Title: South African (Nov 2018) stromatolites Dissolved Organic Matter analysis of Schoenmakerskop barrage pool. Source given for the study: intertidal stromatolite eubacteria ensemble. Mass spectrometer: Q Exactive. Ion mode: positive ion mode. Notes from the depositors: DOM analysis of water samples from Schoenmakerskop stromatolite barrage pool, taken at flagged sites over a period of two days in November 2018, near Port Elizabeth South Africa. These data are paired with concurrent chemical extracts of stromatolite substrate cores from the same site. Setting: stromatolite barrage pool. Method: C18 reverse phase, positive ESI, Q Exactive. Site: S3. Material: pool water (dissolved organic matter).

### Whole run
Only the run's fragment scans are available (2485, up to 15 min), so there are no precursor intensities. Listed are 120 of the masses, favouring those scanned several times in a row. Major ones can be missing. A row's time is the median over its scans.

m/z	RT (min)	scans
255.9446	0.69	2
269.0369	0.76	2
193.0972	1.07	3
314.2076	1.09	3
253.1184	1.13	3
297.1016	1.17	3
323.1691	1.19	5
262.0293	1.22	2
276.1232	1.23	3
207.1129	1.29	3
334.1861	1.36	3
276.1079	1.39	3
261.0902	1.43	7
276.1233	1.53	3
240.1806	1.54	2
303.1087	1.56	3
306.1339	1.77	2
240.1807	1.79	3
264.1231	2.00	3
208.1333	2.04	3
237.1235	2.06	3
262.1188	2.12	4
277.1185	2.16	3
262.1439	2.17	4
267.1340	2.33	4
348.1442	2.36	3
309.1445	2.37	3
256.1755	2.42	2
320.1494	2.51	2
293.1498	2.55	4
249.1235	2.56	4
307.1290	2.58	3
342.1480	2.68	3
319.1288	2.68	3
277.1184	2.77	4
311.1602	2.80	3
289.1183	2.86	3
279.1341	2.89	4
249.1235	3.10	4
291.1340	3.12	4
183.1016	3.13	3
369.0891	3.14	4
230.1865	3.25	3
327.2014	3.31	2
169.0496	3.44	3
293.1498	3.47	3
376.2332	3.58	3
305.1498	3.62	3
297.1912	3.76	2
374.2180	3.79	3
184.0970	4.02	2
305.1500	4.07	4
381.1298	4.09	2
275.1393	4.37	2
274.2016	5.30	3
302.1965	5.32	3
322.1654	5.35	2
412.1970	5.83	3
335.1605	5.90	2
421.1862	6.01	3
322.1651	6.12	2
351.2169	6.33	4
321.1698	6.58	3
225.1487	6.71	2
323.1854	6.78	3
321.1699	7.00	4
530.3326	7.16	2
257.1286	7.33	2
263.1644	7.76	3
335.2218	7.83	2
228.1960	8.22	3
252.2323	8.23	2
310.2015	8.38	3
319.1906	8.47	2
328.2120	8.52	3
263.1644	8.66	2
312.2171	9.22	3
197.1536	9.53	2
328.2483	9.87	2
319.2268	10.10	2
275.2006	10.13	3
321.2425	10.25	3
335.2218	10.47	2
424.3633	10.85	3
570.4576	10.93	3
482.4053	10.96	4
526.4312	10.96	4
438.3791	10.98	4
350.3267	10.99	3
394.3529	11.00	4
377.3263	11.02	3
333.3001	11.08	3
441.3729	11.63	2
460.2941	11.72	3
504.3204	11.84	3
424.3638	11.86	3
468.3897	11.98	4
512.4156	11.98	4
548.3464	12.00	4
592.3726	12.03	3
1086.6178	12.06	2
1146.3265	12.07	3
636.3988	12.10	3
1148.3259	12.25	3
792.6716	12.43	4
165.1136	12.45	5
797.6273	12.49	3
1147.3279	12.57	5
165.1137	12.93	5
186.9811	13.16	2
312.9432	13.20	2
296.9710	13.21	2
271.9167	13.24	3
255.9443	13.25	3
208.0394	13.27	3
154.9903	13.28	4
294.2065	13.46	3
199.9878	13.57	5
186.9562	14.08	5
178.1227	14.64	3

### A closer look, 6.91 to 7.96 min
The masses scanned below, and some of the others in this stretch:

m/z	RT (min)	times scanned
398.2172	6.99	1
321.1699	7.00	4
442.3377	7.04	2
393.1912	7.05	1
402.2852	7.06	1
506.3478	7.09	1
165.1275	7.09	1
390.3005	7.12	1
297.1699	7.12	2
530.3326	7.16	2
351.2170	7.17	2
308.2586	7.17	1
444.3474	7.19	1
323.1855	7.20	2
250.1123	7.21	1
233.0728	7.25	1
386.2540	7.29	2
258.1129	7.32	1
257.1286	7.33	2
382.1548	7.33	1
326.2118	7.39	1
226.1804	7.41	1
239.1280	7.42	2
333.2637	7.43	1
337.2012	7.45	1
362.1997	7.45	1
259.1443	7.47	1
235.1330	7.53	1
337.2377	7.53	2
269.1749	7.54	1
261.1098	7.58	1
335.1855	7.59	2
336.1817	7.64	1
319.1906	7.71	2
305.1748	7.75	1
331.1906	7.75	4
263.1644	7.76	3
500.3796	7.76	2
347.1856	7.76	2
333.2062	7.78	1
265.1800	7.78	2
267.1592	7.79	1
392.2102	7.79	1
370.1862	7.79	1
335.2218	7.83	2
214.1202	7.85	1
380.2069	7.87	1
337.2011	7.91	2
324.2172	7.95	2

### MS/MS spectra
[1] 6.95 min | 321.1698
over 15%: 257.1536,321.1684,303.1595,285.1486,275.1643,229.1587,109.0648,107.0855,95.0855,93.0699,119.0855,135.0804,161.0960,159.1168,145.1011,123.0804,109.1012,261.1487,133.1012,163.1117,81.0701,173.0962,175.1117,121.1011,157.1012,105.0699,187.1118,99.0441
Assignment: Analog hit: artemisinin | CC1CCC2C(C)C(=O)OC3OC4(C)CCC1C32OO4 | [M+H-H2O]+ | delta +56.0262 | +C3H4O. Ion formula C18H25O5+. The link is tentative.
Annotated peaks:
  81.0701 C6H9+
  93.0699 C7H9+
  95.0855 C7H11+
  99.0441 C5H7O2+
  105.0699 C8H9+
  107.0855 C8H11+
  109.0648 C7H9O+
  119.0855 C9H11+
  135.0804 C9H11O+ (loss of C9H14O4)
  145.1011 C11H13+ (loss of C7H12O5)
  159.1168 C12H15+ (loss of C6H10O5)
  161.0960 C11H13O+ (loss of C7H12O4)
  163.1117 C11H15O+ (loss of C7H10O4)
  173.0962 C12H13O+ (loss of C6H12O4)
  175.1117 C12H15O+ (loss of C6H10O4)
  187.1118 C13H15O+ (loss of C5H10O4)
  229.1587 C16H21O+ (loss of C2H4O4)
  257.1536 C17H21O2+ (loss of CH2O2 + H2O)
  261.1487 C16H21O3+ (loss of C2H4O2)
  275.1643 C17H23O3+ (loss of CH2O2)
  285.1486 C18H21O3+ (loss of 2 H2O)
  303.1595 C18H23O4+ (loss of H2O)
  321.1684 C18H25O5+ precursor

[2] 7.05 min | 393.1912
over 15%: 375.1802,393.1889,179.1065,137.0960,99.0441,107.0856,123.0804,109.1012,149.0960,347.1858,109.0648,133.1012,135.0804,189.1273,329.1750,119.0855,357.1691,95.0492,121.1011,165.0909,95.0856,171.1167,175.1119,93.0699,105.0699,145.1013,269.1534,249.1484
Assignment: Likely formula C21H28O7 ([M+H]+, ion C21H29O7+). (p = 0.80).
Annotated peaks:
  93.0699 C7H9+
  95.0492 C6H7O+
  95.0856 C7H11+
  99.0441 C5H7O2+
  105.0699 C8H9+
  107.0856 C8H11+
  109.0648 C7H9O+
  109.1012 C8H13+
  119.0855 C9H11+
  135.0804 C9H11O+
  137.0960 C9H13O+
  145.1013 C11H13+
  149.0960 C10H13O+
  165.0909 C10H13O2+
  171.1167 C13H15+
  175.1119 C12H15O+
  179.1065 C11H15O2+
  189.1273 C13H17O+
  249.1484 C15H21O3+ (loss of C6H8O4)
  269.1534 C18H21O2+ (loss of C3H8O5)
  329.1750 C20H25O4+ (loss of CH2O2 + H2O)
  347.1858 C20H27O5+ (loss of CH2O2)
  357.1691 C21H25O5+ (loss of 2 H2O)
  375.1802 C21H27O6+ (loss of H2O)
  393.1889 C21H29O7+ precursor

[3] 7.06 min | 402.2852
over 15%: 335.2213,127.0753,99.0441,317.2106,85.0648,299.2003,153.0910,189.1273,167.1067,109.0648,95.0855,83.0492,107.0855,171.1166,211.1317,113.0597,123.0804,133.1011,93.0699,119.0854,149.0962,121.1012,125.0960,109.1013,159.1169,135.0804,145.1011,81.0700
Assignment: Likely formula C21H36O6 ([M+NH4]+, ion C21H40NO6+). (p = 0.95).
Annotated peaks:
  81.0700 C6H9+
  83.0492 C5H7O+
  85.0648 C5H9O+
  93.0699 C7H9+
  95.0855 C7H11+
  99.0441 C5H7O2+
  107.0855 C8H11+
  109.0648 C7H9O+
  109.1013 C8H13+
  113.0597 C6H9O2+
  119.0854 C9H11+
  125.0960 C8H13O+
  127.0753 C7H11O2+
  135.0804 C9H11O+
  145.1011 C11H13+
  149.0962 C10H13O+
  153.0910 C9H13O2+
  159.1169 C12H15+
  167.1067 C10H15O2+
  171.1166 C13H15+
  189.1273 C13H17O+
  299.2003 C20H27O2+
  317.2106 C20H29O3+
  335.2213 C20H31O4+

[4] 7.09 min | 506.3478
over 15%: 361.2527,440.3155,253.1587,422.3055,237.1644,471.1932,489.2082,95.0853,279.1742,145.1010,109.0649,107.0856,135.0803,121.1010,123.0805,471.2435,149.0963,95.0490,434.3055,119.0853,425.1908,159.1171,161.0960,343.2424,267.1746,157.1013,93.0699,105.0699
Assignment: Ion formula C29H48NO6+; adduct and structure open. (p = 0.96).
Annotated peaks:
  93.0699 C7H9+
  95.0490 C6H7O+
  95.0853 C7H11+
  105.0699 C8H9+
  107.0856 C8H11+
  109.0649 C7H9O+
  119.0853 C9H11+
  135.0803 C9H11O+
  145.1010 C11H13+
  149.0963 C10H13O+
  157.1013 C12H13+
  159.1171 C12H15+
  161.0960 C11H13O+
  237.1644 C18H21+
  253.1587 C18H21O+
  267.1746 C19H23O+
  343.2424 C26H31+
  361.2527 C26H33O+
  422.3055 C28H40NO2+
  434.3055 C29H40NO2+
  440.3155 C28H42NO3+

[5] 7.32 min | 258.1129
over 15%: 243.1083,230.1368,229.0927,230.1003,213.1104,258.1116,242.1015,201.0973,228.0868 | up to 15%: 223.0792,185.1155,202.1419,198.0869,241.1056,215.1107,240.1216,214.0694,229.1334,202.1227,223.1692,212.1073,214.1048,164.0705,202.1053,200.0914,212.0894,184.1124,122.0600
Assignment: Ion formula C15H16NO3+; adduct and structure open. A better scan would help confirm this. Much of the strong signal is not assigned to this ion.

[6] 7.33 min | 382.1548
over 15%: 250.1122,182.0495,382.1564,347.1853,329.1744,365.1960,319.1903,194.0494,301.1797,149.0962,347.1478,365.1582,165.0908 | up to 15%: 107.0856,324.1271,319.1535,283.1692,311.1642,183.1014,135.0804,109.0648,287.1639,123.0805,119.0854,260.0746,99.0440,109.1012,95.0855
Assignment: Tentatively CSc1nc(NCC=C(C)C)c2ncn(C3OC(CO)C(O)C3O)c2n1 (C16H23N5O4S, [M+H]+). (p = 0.52).
Chance of each structure for C16H23N5O4S [M+H]+:
  CSc1nc(NCC=C(C)C)c2ncn(C3OC(CO)C(O)C3O)c2n1, p=0.52
  something else, p=0.48
Annotated peaks:
  95.0855 C7H11+
  99.0440 C5H7O2+
  107.0856 C8H11+
  109.0648 C7H9O+
  109.1012 C8H13+
  119.0854 C9H11+
  135.0804 C9H11O+
  149.0962 C10H13O+
  165.0908 C10H13O2+
  182.0495 C6H8N5S+
  183.1014 C10H15O3+ (loss of C6H9N5OS)
  194.0494 C7H8N5S+ (loss of C9H16O4)
  250.1122 C11H16N5S+ (loss of C5H8O4)
  260.0746 C14H14NO2S+ (loss of C2H10N4O2)
  319.1535 C16H21N3O4+•
  382.1564 C16H24N5O4S+ precursor

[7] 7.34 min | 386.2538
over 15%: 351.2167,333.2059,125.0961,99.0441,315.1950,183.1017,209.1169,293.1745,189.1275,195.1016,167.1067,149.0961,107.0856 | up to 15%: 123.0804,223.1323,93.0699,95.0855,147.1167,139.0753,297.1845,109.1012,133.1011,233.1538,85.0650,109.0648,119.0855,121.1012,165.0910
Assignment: Best ion formula, uncertain: C20H36NO6+. (p = 0.85).
Annotated peaks:
  85.0650 C5H9O+
  93.0699 C7H9+
  95.0855 C7H11+
  99.0441 C5H7O2+
  107.0856 C8H11+
  109.0648 C7H9O+
  109.1012 C8H13+
  119.0855 C9H11+
  125.0961 C8H13O+
  139.0753 C8H11O2+
  147.1167 C11H15+
  149.0961 C10H13O+
  165.0910 C10H13O2+
  167.1067 C10H15O2+
  183.1017 C10H15O3+
  189.1275 C13H17O+
  195.1016 C11H15O3+ (loss of C9H21NO3)
  209.1169 C12H17O3+ (loss of C8H19NO3)
  223.1323 C13H19O3+ (loss of C7H17NO3)
  293.1745 C17H25O4+
  297.1845 C20H25O2+
  315.1950 C20H27O3+
  333.2059 C20H29O4+ (loss of 2 H2O + NH3)
  351.2167 C20H31O5+ (loss of H2O + NH3)

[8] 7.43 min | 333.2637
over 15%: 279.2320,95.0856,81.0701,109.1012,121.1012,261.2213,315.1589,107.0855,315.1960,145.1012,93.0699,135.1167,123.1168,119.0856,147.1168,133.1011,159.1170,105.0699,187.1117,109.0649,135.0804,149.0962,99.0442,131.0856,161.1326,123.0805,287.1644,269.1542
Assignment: Likely formula C18H36O5 ([M+H]+, ion C18H37O5+). (p = 0.94).
Annotated peaks:
  81.0701 C6H9+
  93.0699 C7H9+
  95.0856 C7H11+
  99.0442 C5H7O2+
  105.0699 C8H9+
  107.0855 C8H11+
  109.0649 C7H9O+
  109.1012 C8H13+
  119.0856 C9H11+
  123.1168 C9H15+
  131.0856 C10H11+
  135.0804 C9H11O+
  135.1167 C10H15+
  145.1012 C11H13+
  147.1168 C11H15+
  149.0962 C10H13O+
  159.1170 C12H15+
  161.1326 C12H17+
  261.2213 C18H29O+
  279.2320 C18H31O2+ (loss of 3 H2O)

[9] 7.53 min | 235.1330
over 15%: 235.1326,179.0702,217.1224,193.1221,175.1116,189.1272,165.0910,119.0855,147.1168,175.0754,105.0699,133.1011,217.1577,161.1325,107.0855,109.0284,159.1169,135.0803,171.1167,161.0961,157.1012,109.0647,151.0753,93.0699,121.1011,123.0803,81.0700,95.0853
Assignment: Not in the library, but it fragments like Terrecyclic Acid (C=C1C(=O)CC2C3CCC(C(=O)O)C12CC3(C)C) offset by -14.0157 = -CH2. Ion C14H19O3+, neutral C14H18O3. The link is tentative.
Annotated peaks:
  81.0700 C6H9+ (loss of C8H10O3)
  93.0699 C7H9+ (loss of C7H10O3)
  95.0853 C7H11+ (loss of C7H8O3)
  105.0699 C8H9+ (loss of C6H10O3)
  107.0855 C8H11+ (loss of C6H8O3)
  109.0647 C7H9O+ (loss of C7H10O2)
  119.0855 C9H11+ (loss of C5H8O3)
  147.1168 C11H15+ (loss of C3H4O3)
  151.0753 C9H11O2+ (loss of C5H8O)
  157.1012 C12H13+ (loss of C2H6O3)
  159.1169 C12H15+ (loss of C2H4O3)
  161.0961 C11H13O+ (loss of C3H6O2)
  161.1325 C12H17+ (loss of C2H2O3)
  165.0910 C10H13O2+ (loss of C4H6O)
  171.1167 C13H15+ (loss of CH2O2 + H2O)
  175.0754 C11H11O2+ (loss of C3H8O)
  175.1116 C12H15O+ (loss of C2H4O2)
  179.0702 C10H11O3+ (loss of C4H8)
  189.1272 C13H17O+ (loss of CH2O2)
  193.1221 C12H17O2+ (loss of C2H2O)
  217.1224 C14H17O2+ (loss of H2O)
  235.1326 C14H19O3+ precursor

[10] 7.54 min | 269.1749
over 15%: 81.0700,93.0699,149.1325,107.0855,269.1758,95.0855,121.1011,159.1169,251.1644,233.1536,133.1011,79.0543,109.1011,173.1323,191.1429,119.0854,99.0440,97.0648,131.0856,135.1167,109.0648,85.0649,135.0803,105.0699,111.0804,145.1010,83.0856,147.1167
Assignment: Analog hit: FA 18:2;O3 | [M+H-H2O]+ | delta -42.0470 | -C3H6. Ion formula C15H25O4+. Treat the relationship as a lead only.
Annotated peaks:
  79.0543 C6H7+ (loss of C9H18O4)
  81.0700 C6H9+ (loss of C9H16O4)
  83.0856 C6H11+ (loss of C9H14O4)
  93.0699 C7H9+ (loss of C8H16O4)
  95.0855 C7H11+ (loss of C8H14O4)
  97.0648 C6H9O+ (loss of C9H16O3)
  105.0699 C8H9+ (loss of C7H16O4)
  107.0855 C8H11+ (loss of C7H14O4)
  109.0648 C7H9O+ (loss of C8H16O3)
  109.1011 C8H13+ (loss of C7H12O4)
  111.0804 C7H11O+ (loss of C8H14O3)
  119.0854 C9H11+ (loss of C6H14O4)
  131.0856 C10H11+
  135.0803 C9H11O+ (loss of C6H14O3)
  135.1167 C10H15+ (loss of C5H10O4)
  145.1010 C11H13+
  147.1167 C11H15+ (loss of C4H10O4)
  149.1325 C11H17+ (loss of C4H8O4)
  159.1169 C12H15+
  173.1323 C13H17+
  233.1536 C15H21O2+ (loss of 2 H2O)
  251.1644 C15H23O3+ (loss of H2O)
  269.1758 C15H25O4+ precursor

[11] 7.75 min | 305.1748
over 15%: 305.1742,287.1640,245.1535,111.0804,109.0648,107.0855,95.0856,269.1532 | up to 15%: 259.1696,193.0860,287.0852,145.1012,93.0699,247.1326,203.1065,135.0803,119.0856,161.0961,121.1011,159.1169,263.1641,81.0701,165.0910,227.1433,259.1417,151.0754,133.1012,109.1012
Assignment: Ion formula C18H25O4+; adduct and structure open. (p = 1.00).
Annotated peaks:
  81.0701 C6H9+
  93.0699 C7H9+
  95.0856 C7H11+
  107.0855 C8H11+ (loss of C10H14O4)
  109.0648 C7H9O+ (loss of C11H16O3)
  109.1012 C8H13+ (loss of C10H12O4)
  111.0804 C7H11O+ (loss of C11H14O3)
  119.0856 C9H11+ (loss of C9H14O4)
  135.0803 C9H11O+ (loss of C9H14O3)
  145.1012 C11H13+ (loss of C7H12O4)
  151.0754 C9H11O2+ (loss of C9H14O2)
  159.1169 C12H15+ (loss of C6H10O4)
  161.0961 C11H13O+ (loss of C7H12O3)
  165.0910 C10H13O2+ (loss of C8H12O2)
  193.0860 C11H13O3+ (loss of C7H12O)
  203.1065 C13H15O2+ (loss of C5H10O2)
  227.1433 C16H19O+ (loss of C2H6O3)
  245.1535 C16H21O2+ (loss of C2H4O2)
  247.1326 C15H19O3+ (loss of C3H6O)
  259.1696 C17H23O2+ (loss of CH2O2)
  263.1641 C16H23O3+ (loss of C2H2O)
  269.1532 C18H21O2+ (loss of 2 H2O)
  287.1640 C18H23O3+ (loss of H2O)
  305.1742 C18H25O4+ precursor

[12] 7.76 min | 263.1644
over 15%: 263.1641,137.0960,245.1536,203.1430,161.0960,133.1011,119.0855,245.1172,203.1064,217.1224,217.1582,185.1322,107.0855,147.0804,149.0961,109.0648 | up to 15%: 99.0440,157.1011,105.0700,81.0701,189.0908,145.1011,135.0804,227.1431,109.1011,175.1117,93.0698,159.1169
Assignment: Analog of Damsin (C=C1C(=O)OC2C1CCC(C)C1CCC(=O)C12C); mass difference +14.0157, +CH2. Formula C16H22O3, [M+H]+. The link is tentative.
Annotated peaks:
  81.0701 C6H9+ (loss of C10H14O3)
  93.0698 C7H9+ (loss of C9H14O3)
  105.0700 C8H9+ (loss of C8H14O3)
  107.0855 C8H11+ (loss of C8H12O3)
  109.0648 C7H9O+ (loss of C9H14O2)
  109.1011 C8H13+ (loss of C8H10O3)
  119.0855 C9H11+ (loss of C7H12O3)
  135.0804 C9H11O+ (loss of C7H12O2)
  137.0960 C9H13O+ (loss of C7H10O2)
  145.1011 C11H13+ (loss of C5H10O3)
  147.0804 C10H11O+ (loss of C6H12O2)
  149.0961 C10H13O+ (loss of C6H10O2)
  157.1011 C12H13+ (loss of C4H10O3)
  159.1169 C12H15+ (loss of C4H8O3)
  161.0960 C11H13O+ (loss of C5H10O2)
  175.1117 C12H15O+ (loss of C4H8O2)
  185.1322 C14H17+ (loss of C2H6O3)
  189.0908 C12H13O2+ (loss of C4H10O)
  203.1064 C13H15O2+ (loss of C3H8O)
  203.1430 C14H19O+ (loss of C2H4O2)
  217.1582 C15H21O+ (loss of CH2O2)
  227.1431 C16H19O+ (loss of 2 H2O)
  245.1536 C16H21O2+ (loss of H2O)
  263.1641 C16H23O3+ precursor

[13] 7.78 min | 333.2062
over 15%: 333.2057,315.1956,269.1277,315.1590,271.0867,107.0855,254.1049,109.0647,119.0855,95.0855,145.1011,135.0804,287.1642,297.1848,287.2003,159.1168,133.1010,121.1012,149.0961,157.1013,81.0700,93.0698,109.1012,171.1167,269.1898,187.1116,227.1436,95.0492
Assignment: Ion formula C20H29O4+; adduct and structure open. (p = 1.00).
Annotated peaks:
  81.0700 C6H9+
  93.0698 C7H9+
  95.0492 C6H7O+
  95.0855 C7H11+
  107.0855 C8H11+
  109.0647 C7H9O+
  109.1012 C8H13+
  119.0855 C9H11+
  135.0804 C9H11O+ (loss of C11H18O3)
  145.1011 C11H13+ (loss of C9H16O4)
  149.0961 C10H13O+ (loss of C10H16O3)
  157.1013 C12H13+ (loss of C8H16O4)
  159.1168 C12H15+ (loss of C8H14O4)
  171.1167 C13H15+ (loss of C7H14O4)
  187.1116 C13H15O+ (loss of C7H14O3)
  227.1436 C16H19O+ (loss of C4H10O3)
  269.1898 C19H25O+ (loss of CH2O2 + H2O)
  287.1642 C18H23O3+ (loss of C2H6O)
  287.2003 C19H27O2+ (loss of CH2O2)
  297.1848 C20H25O2+ (loss of 2 H2O)
  315.1956 C20H27O3+ (loss of H2O)
  333.2057 C20H29O4+ precursor

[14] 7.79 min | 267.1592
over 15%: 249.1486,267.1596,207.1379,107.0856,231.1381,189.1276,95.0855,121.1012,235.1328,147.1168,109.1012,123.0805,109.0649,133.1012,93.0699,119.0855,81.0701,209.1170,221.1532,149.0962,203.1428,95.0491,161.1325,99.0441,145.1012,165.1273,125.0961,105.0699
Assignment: Ion formula C15H23O4+; adduct and structure open. (p = 1.00).
Annotated peaks:
  81.0701 C6H9+ (loss of C9H14O4)
  93.0699 C7H9+ (loss of C8H14O4)
  95.0491 C6H7O+ (loss of C9H16O3)
  95.0855 C7H11+ (loss of C8H12O4)
  99.0441 C5H7O2+ (loss of C10H16O2)
  105.0699 C8H9+ (loss of C7H14O4)
  107.0856 C8H11+ (loss of C7H12O4)
  109.0649 C7H9O+ (loss of C8H14O3)
  109.1012 C8H13+ (loss of C7H10O4)
  119.0855 C9H11+ (loss of C6H12O4)
  125.0961 C8H13O+ (loss of C7H10O3)
  145.1012 C11H13+ (loss of C4H10O4)
  147.1168 C11H15+ (loss of C4H8O4)
  149.0962 C10H13O+ (loss of C5H10O3)
  161.1325 C12H17+ (loss of C3H6O4)
  165.1273 C11H17O+ (loss of C4H6O3)
  189.1276 C13H17O+ (loss of C2H6O3)
  203.1428 C14H19O+ (loss of CH2O2 + H2O)
  207.1379 C13H19O2+ (loss of C2H4O2)
  209.1170 C12H17O3+ (loss of C3H6O)
  221.1532 C14H21O2+ (loss of CH2O2)
  231.1381 C15H19O2+ (loss of 2 H2O)
  235.1328 C14H19O3+ (loss of CH4O)
  249.1486 C15H21O3+ (loss of H2O)
  267.1596 C15H23O4+ precursor

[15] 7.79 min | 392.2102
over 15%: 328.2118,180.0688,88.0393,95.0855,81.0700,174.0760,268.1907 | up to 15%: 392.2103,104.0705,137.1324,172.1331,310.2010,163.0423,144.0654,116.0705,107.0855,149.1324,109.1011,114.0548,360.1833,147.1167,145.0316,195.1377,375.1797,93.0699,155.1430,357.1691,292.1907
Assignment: Likely formula C18H33NO6S ([M+H]+, ion C18H34NO6S+). (p = 0.77).
Annotated peaks:
  81.0700 C6H9+
  88.0393 C3H6NO2+
  95.0855 C7H11+
  104.0705 C4H10NO2+
  116.0705 C5H10NO2+
  137.1324 C10H17+
  144.0654 C6H10NO3+
  163.0423 C6H11O3S+
  172.1331 C9H18NO2+
  174.0760 C7H12NO4+
  180.0688 C6H14NO3S+
  268.1907 C15H26NO3+ (loss of C3H8O3S)
  310.2010 C17H28NO4+
  328.2118 C17H30NO5+ (loss of CH4OS)
  392.2103 C18H34NO6S+ precursor

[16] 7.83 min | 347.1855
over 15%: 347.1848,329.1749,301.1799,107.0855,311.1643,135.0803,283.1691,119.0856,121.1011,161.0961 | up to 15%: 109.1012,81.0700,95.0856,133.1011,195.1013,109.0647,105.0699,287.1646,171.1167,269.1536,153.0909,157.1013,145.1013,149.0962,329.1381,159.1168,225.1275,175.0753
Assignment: Ion formula C20H27O5+; adduct and structure open. (p = 1.00).
Annotated peaks:
  81.0700 C6H9+
  95.0856 C7H11+
  105.0699 C8H9+
  107.0855 C8H11+
  109.0647 C7H9O+
  109.1012 C8H13+
  119.0856 C9H11+
  135.0803 C9H11O+
  145.1013 C11H13+
  149.0962 C10H13O+ (loss of C10H14O4)
  153.0909 C9H13O2+ (loss of C11H14O3)
  157.1013 C12H13+ (loss of C8H14O5)
  159.1168 C12H15+ (loss of C8H12O5)
  161.0961 C11H13O+ (loss of C9H14O4)
  171.1167 C13H15+ (loss of C7H12O5)
  175.0753 C11H11O2+ (loss of C9H16O3)
  195.1013 C11H15O3+ (loss of C9H12O2)
  225.1275 C16H17O+ (loss of C4H10O4)
  269.1536 C18H21O2+ (loss of C2H6O3)
  283.1691 C19H23O2+ (loss of CH2O2 + H2O)
  287.1646 C18H23O3+ (loss of C2H4O2)
  301.1799 C19H25O3+ (loss of CH2O2)
  311.1643 C20H23O3+ (loss of 2 H2O)
  329.1749 C20H25O4+ (loss of H2O)
  347.1848 C20H27O5+ precursor

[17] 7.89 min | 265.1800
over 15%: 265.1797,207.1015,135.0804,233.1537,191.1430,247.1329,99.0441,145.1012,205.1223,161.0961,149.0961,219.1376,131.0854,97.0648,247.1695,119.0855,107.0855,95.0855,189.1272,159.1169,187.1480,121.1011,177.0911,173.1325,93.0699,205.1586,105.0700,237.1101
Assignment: Ion formula C16H25O3+; adduct and structure open. (p = 1.00).
Annotated peaks:
  93.0699 C7H9+ (loss of C9H16O3)
  95.0855 C7H11+ (loss of C9H14O3)
  97.0648 C6H9O+ (loss of C10H16O2)
  99.0441 C5H7O2+ (loss of C11H18O)
  105.0700 C8H9+ (loss of C8H16O3)
  107.0855 C8H11+ (loss of C8H14O3)
  119.0855 C9H11+ (loss of C7H14O3)
  131.0854 C10H11+ (loss of C6H14O3)
  135.0804 C9H11O+ (loss of C7H14O2)
  145.1012 C11H13+ (loss of C5H12O3)
  149.0961 C10H13O+ (loss of C6H12O2)
  159.1169 C12H15+ (loss of C4H10O3)
  161.0961 C11H13O+ (loss of C5H12O2)
  173.1325 C13H17+ (loss of C3H8O3)
  177.0911 C11H13O2+ (loss of C5H12O)
  187.1480 C14H19+ (loss of C2H6O3)
  189.1272 C13H17O+ (loss of C3H8O2)
  191.1430 C13H19O+ (loss of C3H6O2)
  205.1223 C13H17O2+ (loss of C3H8O)
  205.1586 C14H21O+ (loss of C2H4O2)
  207.1015 C12H15O3+ (loss of C4H10)
  219.1376 C14H19O2+ (loss of C2H6O)
  233.1537 C15H21O2+ (loss of CH4O)
  247.1695 C16H23O2+ (loss of H2O)
  265.1797 C16H25O3+ precursor

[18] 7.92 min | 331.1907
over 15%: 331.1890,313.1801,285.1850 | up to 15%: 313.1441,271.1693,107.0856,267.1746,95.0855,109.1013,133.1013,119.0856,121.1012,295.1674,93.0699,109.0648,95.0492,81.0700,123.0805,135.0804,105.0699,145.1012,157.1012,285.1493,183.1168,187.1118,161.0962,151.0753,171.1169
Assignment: Ion formula C20H27O4+; adduct and structure open. (p = 1.00).
Annotated peaks:
  81.0700 C6H9+
  93.0699 C7H9+
  95.0492 C6H7O+
  95.0855 C7H11+
  105.0699 C8H9+
  107.0856 C8H11+
  109.0648 C7H9O+
  109.1013 C8H13+
  119.0856 C9H11+
  135.0804 C9H11O+ (loss of C11H16O3)
  145.1012 C11H13+ (loss of C9H14O4)
  151.0753 C9H11O2+ (loss of C11H16O2)
  157.1012 C12H13+ (loss of C8H14O4)
  161.0962 C11H13O+ (loss of C9H14O3)
  171.1169 C13H15+ (loss of C7H12O4)
  183.1168 C14H15+ (loss of C6H12O4)
  187.1118 C13H15O+ (loss of C7H12O3)
  267.1746 C19H23O+ (loss of CH2O2 + H2O)
  271.1693 C18H23O2+ (loss of C2H4O2)
  285.1493 C18H21O3+ (loss of C2H6O)
  285.1850 C19H25O2+ (loss of CH2O2)
  313.1801 C20H25O3+ (loss of H2O)
  331.1890 C20H27O4+ precursor

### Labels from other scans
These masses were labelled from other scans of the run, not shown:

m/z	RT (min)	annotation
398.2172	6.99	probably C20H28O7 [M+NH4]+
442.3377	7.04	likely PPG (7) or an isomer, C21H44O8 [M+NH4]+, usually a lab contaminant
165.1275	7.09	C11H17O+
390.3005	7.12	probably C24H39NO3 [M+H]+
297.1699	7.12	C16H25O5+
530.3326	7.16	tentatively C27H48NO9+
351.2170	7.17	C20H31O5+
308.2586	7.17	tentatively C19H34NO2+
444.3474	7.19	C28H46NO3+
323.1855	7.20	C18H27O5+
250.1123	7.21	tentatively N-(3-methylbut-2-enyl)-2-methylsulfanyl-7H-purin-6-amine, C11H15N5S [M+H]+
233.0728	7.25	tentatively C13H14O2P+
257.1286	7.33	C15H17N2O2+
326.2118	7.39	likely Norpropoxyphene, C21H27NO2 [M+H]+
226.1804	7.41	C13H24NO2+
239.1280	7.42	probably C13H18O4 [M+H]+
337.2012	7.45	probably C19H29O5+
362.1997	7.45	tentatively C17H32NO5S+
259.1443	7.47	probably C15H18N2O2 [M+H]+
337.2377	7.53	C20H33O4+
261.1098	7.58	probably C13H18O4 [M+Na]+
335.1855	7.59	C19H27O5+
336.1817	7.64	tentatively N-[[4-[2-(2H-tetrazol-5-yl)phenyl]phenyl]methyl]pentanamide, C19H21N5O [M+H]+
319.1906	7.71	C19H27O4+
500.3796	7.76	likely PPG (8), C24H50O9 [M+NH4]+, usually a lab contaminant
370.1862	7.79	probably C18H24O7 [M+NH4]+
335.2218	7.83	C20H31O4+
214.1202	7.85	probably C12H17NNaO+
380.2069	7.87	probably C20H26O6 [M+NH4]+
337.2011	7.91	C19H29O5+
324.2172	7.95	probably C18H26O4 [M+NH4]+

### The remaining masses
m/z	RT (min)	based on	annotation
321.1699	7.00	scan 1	C18H25O5+
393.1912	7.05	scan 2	probably C21H28O7 [M+H]+
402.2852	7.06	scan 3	probably C21H36O6 [M+NH4]+
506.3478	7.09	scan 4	C29H48NO6+
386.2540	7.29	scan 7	tentatively C20H36NO6+
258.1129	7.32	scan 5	probably C15H16NO3+ (the spectrum may be mixed)
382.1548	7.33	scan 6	tentatively CSc1nc(NCC=C(C)C)c2ncn(C3OC(CO)C(O)C3O)c2n1, C16H23N5O4S [M+H]+
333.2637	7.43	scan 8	probably C18H36O5 [M+H]+
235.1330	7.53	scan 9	C14H19O3+
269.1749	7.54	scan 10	C15H25O4+
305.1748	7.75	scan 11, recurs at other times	C18H25O4+ (perhaps background, or a peak's tail)
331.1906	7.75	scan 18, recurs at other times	C20H27O4+ (perhaps background, or a peak's tail)
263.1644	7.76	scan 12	probably C16H22O3 [M+H]+
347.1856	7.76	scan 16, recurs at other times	C20H27O5+ (perhaps background, or a peak's tail)
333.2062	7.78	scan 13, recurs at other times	C20H29O4+ (perhaps background, or a peak's tail)
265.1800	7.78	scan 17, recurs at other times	C16H25O3+ (perhaps background, or a peak's tail)
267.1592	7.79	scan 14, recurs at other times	C15H23O4+ (perhaps background, or a peak's tail)
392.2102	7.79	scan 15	probably C18H33NO6S [M+H]+